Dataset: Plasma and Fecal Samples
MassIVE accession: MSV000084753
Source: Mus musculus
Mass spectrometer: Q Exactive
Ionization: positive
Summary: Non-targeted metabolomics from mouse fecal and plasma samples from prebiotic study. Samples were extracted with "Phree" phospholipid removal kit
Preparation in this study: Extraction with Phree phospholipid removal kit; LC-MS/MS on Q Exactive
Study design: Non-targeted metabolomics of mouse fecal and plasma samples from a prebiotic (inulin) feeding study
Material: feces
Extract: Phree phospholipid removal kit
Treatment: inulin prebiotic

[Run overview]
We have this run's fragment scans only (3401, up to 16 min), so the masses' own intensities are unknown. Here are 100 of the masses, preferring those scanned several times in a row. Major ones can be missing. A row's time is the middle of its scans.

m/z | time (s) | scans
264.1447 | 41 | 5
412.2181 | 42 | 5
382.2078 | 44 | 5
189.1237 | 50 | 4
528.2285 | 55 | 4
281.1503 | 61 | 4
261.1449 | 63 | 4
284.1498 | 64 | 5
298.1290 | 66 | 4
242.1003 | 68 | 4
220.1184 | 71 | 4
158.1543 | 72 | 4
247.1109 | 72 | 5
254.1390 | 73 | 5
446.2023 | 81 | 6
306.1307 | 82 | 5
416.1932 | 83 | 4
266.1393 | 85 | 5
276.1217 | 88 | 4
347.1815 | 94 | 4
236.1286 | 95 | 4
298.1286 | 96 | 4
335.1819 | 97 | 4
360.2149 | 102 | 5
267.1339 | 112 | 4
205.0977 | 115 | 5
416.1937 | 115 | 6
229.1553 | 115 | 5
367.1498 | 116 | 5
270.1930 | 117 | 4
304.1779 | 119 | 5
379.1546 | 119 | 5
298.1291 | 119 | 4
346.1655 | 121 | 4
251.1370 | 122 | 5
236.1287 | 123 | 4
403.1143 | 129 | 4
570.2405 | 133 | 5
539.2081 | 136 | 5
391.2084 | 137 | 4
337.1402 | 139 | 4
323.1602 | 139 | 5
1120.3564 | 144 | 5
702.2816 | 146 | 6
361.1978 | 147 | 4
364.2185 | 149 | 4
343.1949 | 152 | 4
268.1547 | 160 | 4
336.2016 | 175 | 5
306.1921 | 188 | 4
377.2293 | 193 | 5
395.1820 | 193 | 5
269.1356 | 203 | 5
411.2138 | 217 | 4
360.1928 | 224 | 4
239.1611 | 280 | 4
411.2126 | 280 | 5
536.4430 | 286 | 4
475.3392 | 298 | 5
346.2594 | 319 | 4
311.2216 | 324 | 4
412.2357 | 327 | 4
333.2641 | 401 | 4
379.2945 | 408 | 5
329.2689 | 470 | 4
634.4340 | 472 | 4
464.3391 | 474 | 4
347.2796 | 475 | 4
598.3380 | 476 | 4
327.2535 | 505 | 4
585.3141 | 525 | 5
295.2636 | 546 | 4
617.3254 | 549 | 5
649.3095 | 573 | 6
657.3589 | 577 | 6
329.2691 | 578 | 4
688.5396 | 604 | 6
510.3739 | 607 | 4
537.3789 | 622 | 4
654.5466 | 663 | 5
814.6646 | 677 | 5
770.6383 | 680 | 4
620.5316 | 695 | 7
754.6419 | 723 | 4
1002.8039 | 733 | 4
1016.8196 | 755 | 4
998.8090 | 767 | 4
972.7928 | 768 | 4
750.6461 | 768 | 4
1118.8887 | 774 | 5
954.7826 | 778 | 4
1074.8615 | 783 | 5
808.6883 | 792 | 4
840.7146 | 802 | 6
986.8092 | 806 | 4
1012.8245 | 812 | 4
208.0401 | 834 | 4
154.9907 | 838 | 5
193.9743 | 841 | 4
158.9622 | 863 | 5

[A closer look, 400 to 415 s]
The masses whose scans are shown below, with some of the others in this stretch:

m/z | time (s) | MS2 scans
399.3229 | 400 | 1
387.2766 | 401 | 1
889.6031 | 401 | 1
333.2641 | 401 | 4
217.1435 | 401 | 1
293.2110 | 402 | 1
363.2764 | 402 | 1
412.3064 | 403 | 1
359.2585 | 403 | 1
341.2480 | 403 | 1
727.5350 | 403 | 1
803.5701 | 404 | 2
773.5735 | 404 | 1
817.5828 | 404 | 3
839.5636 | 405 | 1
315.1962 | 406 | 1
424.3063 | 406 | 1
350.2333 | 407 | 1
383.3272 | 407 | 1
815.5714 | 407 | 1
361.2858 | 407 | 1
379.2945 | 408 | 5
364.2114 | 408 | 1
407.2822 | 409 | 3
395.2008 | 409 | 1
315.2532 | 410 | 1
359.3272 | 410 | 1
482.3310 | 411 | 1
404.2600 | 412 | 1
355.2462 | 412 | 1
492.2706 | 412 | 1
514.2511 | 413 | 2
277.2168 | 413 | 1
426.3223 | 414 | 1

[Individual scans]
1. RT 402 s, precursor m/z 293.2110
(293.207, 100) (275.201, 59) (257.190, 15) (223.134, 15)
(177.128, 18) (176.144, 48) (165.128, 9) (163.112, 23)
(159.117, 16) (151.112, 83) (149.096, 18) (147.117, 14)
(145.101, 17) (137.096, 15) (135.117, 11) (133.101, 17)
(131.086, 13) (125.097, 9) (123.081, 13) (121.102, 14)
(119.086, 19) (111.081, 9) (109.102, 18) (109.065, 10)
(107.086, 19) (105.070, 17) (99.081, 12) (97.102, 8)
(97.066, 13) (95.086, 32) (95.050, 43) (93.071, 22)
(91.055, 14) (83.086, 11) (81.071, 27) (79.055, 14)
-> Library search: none. No confident formula. Losses from the precursor: H2O to 275.201, 2 H2O to 257.190. Low-mass fragments fit 165.128 C11H17O+, 159.117 C12H15+, 151.112 C10H15O+, 149.096 C10H13O+, 147.117 C11H15+, 145.101 C11H13+, 135.117 C10H15+, 133.101 C10H13+, 131.086 C10H11+, 125.097 C8H13O+, 123.081 C8H11O+, 121.102 C9H13+, 119.086 C9H11+, 111.081 C7H11O+, 109.102 C8H13+, 109.065 C7H9O+, 107.086 C8H11+, 105.070 C8H9+, 99.081 C6H11O+, 97.102 C7H13+, 97.066 C6H9O+, 95.086 C7H11+, 95.050 C6H7O+, 93.071 C7H9+, 91.055 C7H7+, 83.086 C6H11+, 81.071 C6H9+, 79.055 C6H7+. Commonly read as 91.055 (benzyl or tropylium), though other structures fit.

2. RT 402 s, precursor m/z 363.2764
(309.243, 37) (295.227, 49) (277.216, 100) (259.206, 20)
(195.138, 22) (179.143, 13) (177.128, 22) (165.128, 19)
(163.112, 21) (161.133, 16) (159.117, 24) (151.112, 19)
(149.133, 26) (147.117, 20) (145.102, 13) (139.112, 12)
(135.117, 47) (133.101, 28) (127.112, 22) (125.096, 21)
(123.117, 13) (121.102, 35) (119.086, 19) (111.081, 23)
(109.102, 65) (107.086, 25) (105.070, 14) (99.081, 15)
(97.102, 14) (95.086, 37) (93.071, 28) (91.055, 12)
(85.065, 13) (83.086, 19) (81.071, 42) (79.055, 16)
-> Likely formula C19H38O6 ([M+H]+, ion C19H39O6+). Likely class: Fatty Acyls.
Peak formulas, by exact mass: 309.243 C19H33O3+ (loss of 3 H2O); 295.227 C18H31O3+; 277.216 C18H29O2+; 259.206 C18H27O+; 195.138 C12H19O2+; 179.143 C12H19O+; 177.128 C12H17O+; 165.128 C11H17O+; 163.112 C11H15O+; 161.133 C12H17+; 159.117 C12H15+; 151.112 C10H15O+; 149.133 C11H17+; 147.117 C11H15+; 145.102 C11H13+; 139.112 C9H15O+; 135.117 C10H15+; 133.101 C10H13+; 127.112 C8H15O+; 125.096 C8H13O+; 123.117 C9H15+; 121.102 C9H13+; 119.086 C9H11+; 111.081 C7H11O+; 109.102 C8H13+; 107.086 C8H11+; 105.070 C8H9+; 99.081 C6H11O+; 97.102 C7H13+; 95.086 C7H11+; 93.071 C7H9+; 91.055 C7H7+; 85.065 C5H9O+; 83.086 C6H11+; 81.071 C6H9+; 79.055 C6H7+

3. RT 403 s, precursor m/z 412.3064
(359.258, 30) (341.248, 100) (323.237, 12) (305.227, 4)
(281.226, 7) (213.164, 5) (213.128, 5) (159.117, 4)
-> [M+NH4]+ of C23H38O5; best candidate, uncertain: Norcholic acid, CC(CC(=O)O)C1CCC2C3C(O)CC4CC(O)CCC4(C)C3CC(O)C12C. Likely class: Steroids and steroid derivatives.
Candidates for C23H38O5 [M+NH4]+, with the chance of each: 0.53 Norcholic acid, CC(CC(=O)O)C1CCC2C3C(O)CC4CC(O)CCC4(C)C3CC(O)C12C; 0.08 CC(CCC(=O)O)C1CCC2C1C(O)CC1C2C(O)CC2CC(O)CCC21C; 0.05 CC(CCC(=O)O)C1CCC2C3C(O)CC4CC(O)CCC4C3CC(O)C12C; 0.04 Noravicholic acid, CC(CC(=O)O)C1C(O)CC2C3C(O)CC4CC(O)CCC4(C)C3CCC21C; 0.04 CC(CCC(=O)O)C1C(O)CC2C1CCC1C2C(O)CC2CC(O)CCC21C; 0.26 not listed
Peak formulas, by exact mass: 359.258 C23H35O3+ (loss of 2 H2O + NH3); 341.248 C23H33O2+; 323.237 C23H31O+; 281.226 C21H29+; 213.164 C16H21+; 213.128 C15H17O+; 159.117 C12H15+

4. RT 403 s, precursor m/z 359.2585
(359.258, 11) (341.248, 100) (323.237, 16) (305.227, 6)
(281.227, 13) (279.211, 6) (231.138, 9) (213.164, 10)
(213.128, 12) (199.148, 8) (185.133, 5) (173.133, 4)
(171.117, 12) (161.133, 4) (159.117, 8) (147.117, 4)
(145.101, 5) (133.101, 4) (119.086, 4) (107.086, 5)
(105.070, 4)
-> Appears at about the same time as scan 3, and together they fit one molecule, C23H38O5, as [M+NH4]+ there and [M+H-2H2O]+ here. That would make the ion C23H35O3+.
Peak formulas, by exact mass: 359.258 precursor; 341.248 C23H33O2+ (loss of H2O); 323.237 C23H31O+ (loss of 2 H2O); 305.227 C23H29+ (loss of 3 H2O); 281.227 C21H29+ (loss of C2H6O3); 279.211 C21H27+; 231.138 C15H19O2+; 213.164 C16H21+; 213.128 C15H17O+; 199.148 C15H19+; 185.133 C14H17+; 173.133 C13H17+; 171.117 C13H15+; 161.133 C12H17+; 159.117 C12H15+; 147.117 C11H15+; 145.101 C11H13+; 133.101 C10H13+; 119.086 C9H11+; 107.086 C8H11+; 105.070 C8H9+

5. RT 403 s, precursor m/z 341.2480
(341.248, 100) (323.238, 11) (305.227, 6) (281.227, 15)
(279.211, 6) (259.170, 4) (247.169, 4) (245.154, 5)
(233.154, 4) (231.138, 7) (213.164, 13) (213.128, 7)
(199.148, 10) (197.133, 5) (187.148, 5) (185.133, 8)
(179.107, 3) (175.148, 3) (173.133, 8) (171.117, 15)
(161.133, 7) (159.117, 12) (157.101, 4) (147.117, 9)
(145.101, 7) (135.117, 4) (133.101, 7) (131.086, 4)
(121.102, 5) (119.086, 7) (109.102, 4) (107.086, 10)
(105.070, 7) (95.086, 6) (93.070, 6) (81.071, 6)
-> Composition C23H33O2+; not identified further.
Peak formulas, by exact mass: 341.248 precursor; 323.238 C23H31O+ (loss of H2O); 305.227 C23H29+ (loss of 2 H2O); 281.227 C21H29+ (loss of C2H4O2); 279.211 C21H27+ (loss of C2H6O2); 259.170 C17H23O2+ (loss of C6H10); 247.169 C16H23O2+ (loss of C7H10); 245.154 C16H21O2+ (loss of C7H12); 233.154 C15H21O2+; 231.138 C15H19O2+; 213.164 C16H21+; 213.128 C15H17O+; 199.148 C15H19+; 197.133 C15H17+; 187.148 C14H19+; 185.133 C14H17+; 179.107 C11H15O2+; 175.148 C13H19+; 173.133 C13H17+; 171.117 C13H15+; 161.133 C12H17+; 159.117 C12H15+; 157.101 C12H13+; 147.117 C11H15+; 145.101 C11H13+; 135.117 C10H15+; 133.101 C10H13+; 131.086 C10H11+; 121.102 C9H13+; 119.086 C9H11+; 109.102 C8H13+; 107.086 C8H11+; 105.070 C8H9+; 95.086 C7H11+; 93.070 C7H9+; 81.071 C6H9+

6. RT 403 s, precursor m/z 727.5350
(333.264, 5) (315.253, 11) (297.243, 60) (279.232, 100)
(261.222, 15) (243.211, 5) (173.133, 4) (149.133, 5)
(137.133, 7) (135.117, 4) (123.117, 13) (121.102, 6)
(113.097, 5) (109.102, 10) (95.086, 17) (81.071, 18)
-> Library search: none. Candidate ion formulas, none certain: C41H75O10+ 0.66. Top candidate: [M+H]+ of C41H74O10. Assuming C41H75O10+: fragment formulas: 333.264 C18H37O5+, 315.253 C18H35O4+, 297.243 C18H33O3+, 279.232 C18H31O2+, 261.222 C18H29O+, 243.211 C18H27+, 173.133 C13H17+, 149.133 C11H17+, 137.133 C10H17+, 135.117 C10H15+, 123.117 C9H15+, 121.102 C9H13+, 113.097 C7H13O+, 109.102 C8H13+, 95.086 C7H11+, 81.071 C6H9+.

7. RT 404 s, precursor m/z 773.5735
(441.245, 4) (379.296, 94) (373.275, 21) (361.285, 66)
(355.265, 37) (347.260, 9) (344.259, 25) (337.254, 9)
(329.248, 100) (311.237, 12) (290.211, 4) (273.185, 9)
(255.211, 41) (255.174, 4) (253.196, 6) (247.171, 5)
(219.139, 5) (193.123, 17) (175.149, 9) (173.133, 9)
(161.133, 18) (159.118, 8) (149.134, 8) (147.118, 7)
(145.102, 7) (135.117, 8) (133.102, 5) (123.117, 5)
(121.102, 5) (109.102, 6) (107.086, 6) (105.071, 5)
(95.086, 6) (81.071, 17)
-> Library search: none. No confident formula. Low-mass fragments fit 173.133 C13H17+, 161.133 C12H17+, 159.118 C12H15+, 149.134 C11H17+, 147.118 C11H15+, 145.102 C11H13+, 135.117 C10H15+, 133.102 C10H13+, 109.102 C8H13+, 107.086 C8H11+, 105.071 C8H9+, 95.086 C7H11+, 81.071 C6H9+.

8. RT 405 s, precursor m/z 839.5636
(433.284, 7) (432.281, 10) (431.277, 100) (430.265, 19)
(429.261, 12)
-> Composition C48H80NaO10+; not identified further.
Peak formulas, by exact mass: 431.277 C24H40NaO5+

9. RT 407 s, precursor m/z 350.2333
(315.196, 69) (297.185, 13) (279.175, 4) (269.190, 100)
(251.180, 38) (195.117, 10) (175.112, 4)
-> Composition C20H32NO4+; not identified further.
Peak formulas, by exact mass: 315.196 C20H27O3+ (loss of H2O + NH3); 297.185 C20H25O2+ (loss of 2 H2O + NH3); 279.175 C20H23O+; 269.190 C19H25O+; 251.180 C19H23+; 175.112 C12H15O+

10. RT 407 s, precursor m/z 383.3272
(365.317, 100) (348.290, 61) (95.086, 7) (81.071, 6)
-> Likely formula C22H42N2O3 ([M+H]+, ion C22H43N2O3+).
Peak formulas, by exact mass: 365.317 C22H41N2O2+ (loss of H2O); 348.290 C22H38NO2+ (loss of H2O + NH3); 95.086 C7H11+; 81.071 C6H9+

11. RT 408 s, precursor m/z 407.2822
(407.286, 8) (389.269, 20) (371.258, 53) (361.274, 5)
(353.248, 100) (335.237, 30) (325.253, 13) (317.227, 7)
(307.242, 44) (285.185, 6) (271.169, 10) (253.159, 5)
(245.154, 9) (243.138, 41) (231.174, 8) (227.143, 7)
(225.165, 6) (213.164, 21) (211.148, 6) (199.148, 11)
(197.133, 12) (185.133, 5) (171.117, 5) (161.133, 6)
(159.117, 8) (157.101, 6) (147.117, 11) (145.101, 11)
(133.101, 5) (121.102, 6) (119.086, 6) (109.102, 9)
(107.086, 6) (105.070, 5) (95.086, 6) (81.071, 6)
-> Likely 3-alpha-7-beta-12-keto, CC(CCC(=O)O)C1CCC2C3C(O)CC4CC(O)CCC4(C)C3CC(=O)C12C (C24H38O5, [M+H]+). Likely class: Steroids and steroid derivatives.
Candidates for C24H38O5 [M+H]+, with the chance of each: 0.75 3-alpha-7-beta-12-keto, CC(CCC(=O)O)C1CCC2C3C(O)CC4CC(O)CCC4(C)C3CC(=O)C12C; 0.25 not listed
Peak formulas, by exact mass: 389.269 C24H37O4+ (loss of H2O); 371.258 C24H35O3+ (loss of 2 H2O); 361.274 C23H37O3+ (loss of CH2O2); 353.248 C24H33O2+ (loss of 3 H2O); 335.237 C24H31O+; 325.253 C23H33O+; 317.227 C24H29+; 307.242 C23H31+; 245.154 C16H21O2+; 231.174 C16H23O+; 213.164 C16H21+; 211.148 C16H19+; 199.148 C15H19+; 197.133 C15H17+; 185.133 C14H17+; 171.117 C13H15+; 161.133 C12H17+; 159.117 C12H15+; 157.101 C12H13+; 147.117 C11H15+; 145.101 C11H13+; 133.101 C10H13+; 121.102 C9H13+; 119.086 C9H11+; 109.102 C8H13+; 107.086 C8H11+; 105.070 C8H9+; 95.086 C7H11+; 81.071 C6H9+

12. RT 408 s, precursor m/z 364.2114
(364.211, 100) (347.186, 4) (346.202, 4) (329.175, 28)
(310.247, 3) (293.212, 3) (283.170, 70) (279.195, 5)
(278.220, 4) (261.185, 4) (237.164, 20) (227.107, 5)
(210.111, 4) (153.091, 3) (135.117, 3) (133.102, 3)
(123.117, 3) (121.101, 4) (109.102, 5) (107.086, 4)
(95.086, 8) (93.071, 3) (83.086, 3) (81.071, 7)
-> Composition C20H30NO5+; not identified further.
Peak formulas, by exact mass: 364.211 precursor; 347.186 C20H27O5+ (loss of NH3); 346.202 C20H28NO4+ (loss of H2O); 329.175 C20H25O4+ (loss of H2O + NH3); 293.212 C18H29O3+ (loss of C2HNO2); 283.170 C19H23O2+; 279.195 C17H27O3+ (loss of C3H3NO2); 261.185 C17H25O2+; 237.164 C18H21+; 153.091 C9H13O2+; 135.117 C10H15+; 133.102 C10H13+; 123.117 C9H15+; 121.101 C9H13+; 109.102 C8H13+; 107.086 C8H11+; 95.086 C7H11+; 93.071 C7H9+; 83.086 C6H11+; 81.071 C6H9+

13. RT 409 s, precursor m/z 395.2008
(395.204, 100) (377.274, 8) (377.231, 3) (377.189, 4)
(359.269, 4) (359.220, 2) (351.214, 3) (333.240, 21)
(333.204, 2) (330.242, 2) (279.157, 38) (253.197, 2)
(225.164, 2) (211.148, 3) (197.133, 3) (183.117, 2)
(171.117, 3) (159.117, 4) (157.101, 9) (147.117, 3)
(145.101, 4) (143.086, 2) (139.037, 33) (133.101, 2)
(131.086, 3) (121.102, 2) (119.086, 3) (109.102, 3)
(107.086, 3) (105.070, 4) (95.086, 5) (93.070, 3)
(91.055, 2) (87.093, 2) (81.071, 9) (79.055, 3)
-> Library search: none. No confident formula. Low-mass fragments fit 171.117 C13H15+, 159.117 C12H15+, 157.101 C12H13+, 147.117 C11H15+, 145.101 C11H13+, 143.086 C11H11+, 133.101 C10H13+, 131.086 C10H11+, 121.102 C9H13+, 119.086 C9H11+, 109.102 C8H13+, 107.086 C8H11+, 105.070 C8H9+, 95.086 C7H11+, 93.070 C7H9+, 87.093 C4H11N2+, 81.071 C6H9+, 79.055 C6H7+.

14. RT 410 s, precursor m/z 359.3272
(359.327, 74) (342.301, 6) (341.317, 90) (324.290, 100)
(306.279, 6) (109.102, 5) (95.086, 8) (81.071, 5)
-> Likely formula C20H42N2O3 ([M+H]+, ion C20H43N2O3+).
Candidates for C20H42N2O3 [M+H]+, with the chance of each: 0.08 NCCCCNC(=O)CCCCCCCCC(O)CCCCCCO (in silico); 0.07 NCCCCNC(=O)CCCCCCCC(O)CCCCCCCO (in silico); 0.85 not listed
Peak formulas, by exact mass: 359.327 precursor; 342.301 C20H40NO3+ (loss of NH3); 341.317 C20H41N2O2+ (loss of H2O); 324.290 C20H38NO2+ (loss of H2O + NH3); 306.279 C20H36NO+ (loss of 2 H2O + NH3); 109.102 C8H13+; 95.086 C7H11+; 81.071 C6H9+

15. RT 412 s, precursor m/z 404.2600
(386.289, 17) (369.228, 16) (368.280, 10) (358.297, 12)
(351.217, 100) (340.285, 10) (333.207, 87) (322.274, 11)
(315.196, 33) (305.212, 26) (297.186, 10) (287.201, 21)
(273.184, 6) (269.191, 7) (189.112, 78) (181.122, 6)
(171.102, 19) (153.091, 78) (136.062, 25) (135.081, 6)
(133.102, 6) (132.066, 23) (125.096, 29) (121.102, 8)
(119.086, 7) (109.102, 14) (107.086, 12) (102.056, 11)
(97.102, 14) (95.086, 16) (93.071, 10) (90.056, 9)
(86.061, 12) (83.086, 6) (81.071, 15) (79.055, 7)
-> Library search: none. No confident formula. Low-mass fragments fit 136.062 C5H6N5+, 135.081 C9H11O+, 133.102 C10H13+, 132.066 C5H10NO3+, 125.096 C8H13O+, 121.102 C9H13+, 119.086 C9H11+, 109.102 C8H13+, 107.086 C8H11+, 102.056 C4H8NO2+, 97.102 C7H13+, 95.086 C7H11+, 93.071 C7H9+, 90.056 C3H8NO2+, 86.061 C4H8NO+, 83.086 C6H11+, 81.071 C6H9+, 79.055 C6H7+. Commonly read as 136.062 (protonated adenine), though other structures fit.

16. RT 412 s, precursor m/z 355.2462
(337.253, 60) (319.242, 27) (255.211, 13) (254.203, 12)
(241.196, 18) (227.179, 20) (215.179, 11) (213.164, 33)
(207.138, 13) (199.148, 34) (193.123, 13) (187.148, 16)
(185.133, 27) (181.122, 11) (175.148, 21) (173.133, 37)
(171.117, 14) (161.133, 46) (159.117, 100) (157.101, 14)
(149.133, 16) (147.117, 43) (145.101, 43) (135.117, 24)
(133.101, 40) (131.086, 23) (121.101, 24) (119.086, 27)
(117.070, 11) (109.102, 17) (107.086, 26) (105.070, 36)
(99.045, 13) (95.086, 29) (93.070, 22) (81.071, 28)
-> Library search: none. No confident formula. Low-mass fragments fit 173.133 C13H17+, 171.117 C13H15+, 161.133 C12H17+, 159.117 C12H15+, 157.101 C12H13+, 149.133 C11H17+, 147.117 C11H15+, 145.101 C11H13+, 135.117 C10H15+, 133.101 C10H13+, 131.086 C10H11+, 121.101 C9H13+, 119.086 C9H11+, 117.070 C9H9+, 109.102 C8H13+, 107.086 C8H11+, 105.070 C8H9+, 99.045 C5H7O2+, 95.086 C7H11+, 93.070 C7H9+, 81.071 C6H9+.

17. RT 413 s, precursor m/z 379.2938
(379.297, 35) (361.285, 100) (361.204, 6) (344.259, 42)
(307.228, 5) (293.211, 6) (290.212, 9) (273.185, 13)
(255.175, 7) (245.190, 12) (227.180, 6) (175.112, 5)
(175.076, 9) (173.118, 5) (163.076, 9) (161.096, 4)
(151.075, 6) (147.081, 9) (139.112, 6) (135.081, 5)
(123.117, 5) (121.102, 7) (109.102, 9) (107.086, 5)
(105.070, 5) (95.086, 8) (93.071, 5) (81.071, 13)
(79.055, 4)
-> Likely formula C22H38N2O3 ([M+H]+, ion C22H39N2O3+).
Peak formulas, by exact mass: 379.297 precursor; 361.285 C22H37N2O2+ (loss of H2O); 344.259 C22H34NO2+ (loss of H2O + NH3); 307.228 C19H31O3+ (loss of C3H8N2); 293.211 C18H29O3+ (loss of C4H10N2); 290.212 C18H28NO2+ (loss of C4H11NO); 245.190 C17H25O+; 175.112 C12H15O+; 175.076 C11H11O2+; 173.118 C9H17O3+; 163.076 C10H11O2+; 161.096 C11H13O+; 151.075 C9H11O2+; 147.081 C10H11O+; 139.112 C9H15O+; 135.081 C9H11O+; 123.117 C9H15+; 121.102 C9H13+; 109.102 C8H13+; 107.086 C8H11+; 105.070 C8H9+; 95.086 C7H11+; 93.071 C7H9+; 81.071 C6H9+; 79.055 C6H7+

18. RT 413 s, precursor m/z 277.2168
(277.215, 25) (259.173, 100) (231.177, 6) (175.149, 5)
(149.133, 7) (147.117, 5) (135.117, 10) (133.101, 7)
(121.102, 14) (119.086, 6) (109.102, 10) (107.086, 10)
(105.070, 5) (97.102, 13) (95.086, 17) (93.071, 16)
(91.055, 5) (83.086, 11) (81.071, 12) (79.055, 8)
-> Composition C18H29O2+; not identified further.
Peak formulas, by exact mass: 277.215 precursor; 175.149 C13H19+; 149.133 C11H17+; 147.117 C11H15+; 135.117 C10H15+; 133.101 C10H13+; 121.102 C9H13+; 119.086 C9H11+; 109.102 C8H13+; 107.086 C8H11+; 105.070 C8H9+; 97.102 C7H13+; 95.086 C7H11+; 93.071 C7H9+; 91.055 C7H7+; 83.086 C6H11+; 81.071 C6H9+; 79.055 C6H7+

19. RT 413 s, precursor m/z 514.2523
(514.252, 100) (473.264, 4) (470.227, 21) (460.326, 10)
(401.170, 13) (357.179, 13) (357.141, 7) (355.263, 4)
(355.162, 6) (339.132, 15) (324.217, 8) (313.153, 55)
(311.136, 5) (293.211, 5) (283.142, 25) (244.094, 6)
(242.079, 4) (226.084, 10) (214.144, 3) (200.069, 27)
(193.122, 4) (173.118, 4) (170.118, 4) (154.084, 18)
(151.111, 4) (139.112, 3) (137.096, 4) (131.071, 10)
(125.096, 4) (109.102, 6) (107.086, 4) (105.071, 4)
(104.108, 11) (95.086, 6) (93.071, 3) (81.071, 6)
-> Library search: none. No confident formula. Low-mass fragments fit 173.118 C9H17O3+, 137.096 C9H13O+, 131.071 C6H11O3+, 125.096 C8H13O+, 109.102 C8H13+, 107.086 C8H11+, 105.071 C8H9+, 104.108 C5H14NO+, 95.086 C7H11+, 93.071 C7H9+, 81.071 C6H9+. Commonly read as 104.108 (choline), though other structures fit.

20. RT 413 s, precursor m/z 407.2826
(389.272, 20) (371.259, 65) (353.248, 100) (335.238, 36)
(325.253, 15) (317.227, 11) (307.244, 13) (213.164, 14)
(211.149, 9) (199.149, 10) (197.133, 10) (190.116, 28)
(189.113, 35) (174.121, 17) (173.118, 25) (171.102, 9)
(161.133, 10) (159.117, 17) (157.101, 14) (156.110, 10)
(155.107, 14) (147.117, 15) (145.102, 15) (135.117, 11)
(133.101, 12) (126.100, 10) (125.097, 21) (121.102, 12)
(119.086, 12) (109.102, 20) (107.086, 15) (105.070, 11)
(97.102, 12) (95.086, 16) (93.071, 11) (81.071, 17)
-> [M+H]+ of C24H38O5; probably 3-alpha-7-beta-12-keto, CC(CCC(=O)O)C1CCC2C3C(O)CC4CC(O)CCC4(C)C3CC(=O)C12C or a near isomer.
Candidates for C24H38O5 [M+H]+, with the chance of each: 0.49 3-alpha-7-beta-12-keto, CC(CCC(=O)O)C1CCC2C3C(O)CC4CC(O)CCC4(C)C3CC(=O)C12C; 0.13 3alpha,12beta-Dihydroxy-11-oxo-5beta-cholan-24-oic Acid, CC(CCC(=O)O)C1CCC2C3CCC4CC(O)CCC4(C)C3C(=O)C(O)C12C; 0.06 3alpha,9alpha-Dihydroxy-11-oxo-5beta-cholan-24-oic Acid, CC(CCC(=O)O)C1CCC2C3CCC4CC(O)CCC4(C)C3(O)C(=O)CC12C; 0.06 CC(CCC(=O)O)C1CC(=O)C2C3CCC4CC(O)CCC4(C)C3CC(O)C12C; 0.26 not listed
Peak formulas, by exact mass: 371.259 C24H35O3+ (loss of 2 H2O); 353.248 C24H33O2+ (loss of 3 H2O); 335.238 C24H31O+; 325.253 C23H33O+; 317.227 C24H29+; 307.244 C23H31+; 213.164 C16H21+; 211.149 C16H19+; 199.149 C15H19+; 197.133 C15H17+; 189.113 C9H17O4+; 173.118 C9H17O3+; 171.102 C9H15O3+; 161.133 C12H17+; 159.117 C12H15+; 157.101 C12H13+; 155.107 C9H15O2+; 147.117 C11H15+; 145.102 C11H13+; 135.117 C10H15+; 133.101 C10H13+; 125.097 C8H13O+; 121.102 C9H13+; 119.086 C9H11+; 109.102 C8H13+; 107.086 C8H11+; 105.070 C8H9+; 97.102 C7H13+; 95.086 C7H11+; 93.071 C7H9+; 81.071 C6H9+

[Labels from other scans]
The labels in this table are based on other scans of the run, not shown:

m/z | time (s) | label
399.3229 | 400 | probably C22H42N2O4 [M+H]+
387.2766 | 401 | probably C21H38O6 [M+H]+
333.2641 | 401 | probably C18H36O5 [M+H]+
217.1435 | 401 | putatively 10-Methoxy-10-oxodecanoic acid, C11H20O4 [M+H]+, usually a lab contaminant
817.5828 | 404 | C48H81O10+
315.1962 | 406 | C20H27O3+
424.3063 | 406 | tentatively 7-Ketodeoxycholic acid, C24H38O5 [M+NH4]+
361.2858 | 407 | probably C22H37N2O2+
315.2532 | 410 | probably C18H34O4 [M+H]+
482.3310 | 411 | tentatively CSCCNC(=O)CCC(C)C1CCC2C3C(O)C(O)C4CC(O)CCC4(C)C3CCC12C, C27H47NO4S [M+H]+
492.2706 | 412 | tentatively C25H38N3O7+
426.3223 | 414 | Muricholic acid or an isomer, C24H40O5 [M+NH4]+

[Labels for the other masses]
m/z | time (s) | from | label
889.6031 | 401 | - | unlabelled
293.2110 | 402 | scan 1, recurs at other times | unlabelled (perhaps background, or a peak's tail)
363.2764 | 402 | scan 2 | probably C19H38O6 [M+H]+
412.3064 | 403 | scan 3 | tentatively Norcholic acid, C23H38O5 [M+NH4]+
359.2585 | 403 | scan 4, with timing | probably [M+H-2H2O]+ of the molecule that gives 412.3064 (tentatively Norcholic acid)
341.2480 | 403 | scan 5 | C23H33O2+
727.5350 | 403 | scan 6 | unlabelled
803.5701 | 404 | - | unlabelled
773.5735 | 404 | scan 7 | unlabelled
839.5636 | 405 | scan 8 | C48H80NaO10+
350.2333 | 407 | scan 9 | C20H32NO4+
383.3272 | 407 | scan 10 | probably C22H42N2O3 [M+H]+
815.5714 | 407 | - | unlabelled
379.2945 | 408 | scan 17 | probably C22H38N2O3 [M+H]+
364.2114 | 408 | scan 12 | C20H30NO5+
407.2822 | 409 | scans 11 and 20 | likely 3-alpha-7-beta-12-keto, C24H38O5 [M+H]+
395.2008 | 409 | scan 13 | unlabelled
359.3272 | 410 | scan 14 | probably C20H42N2O3 [M+H]+
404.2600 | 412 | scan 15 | unlabelled
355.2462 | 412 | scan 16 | unlabelled
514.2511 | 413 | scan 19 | unlabelled
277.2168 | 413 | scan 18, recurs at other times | C18H29O2+ (perhaps background, or a peak's tail)

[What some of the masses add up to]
- At 403 s, 2 masses probably come from one molecule, tentatively Norcholic acid (C23H38O5): 412.3064 [M+NH4]+ and 359.2585 [M+H-2H2O]+.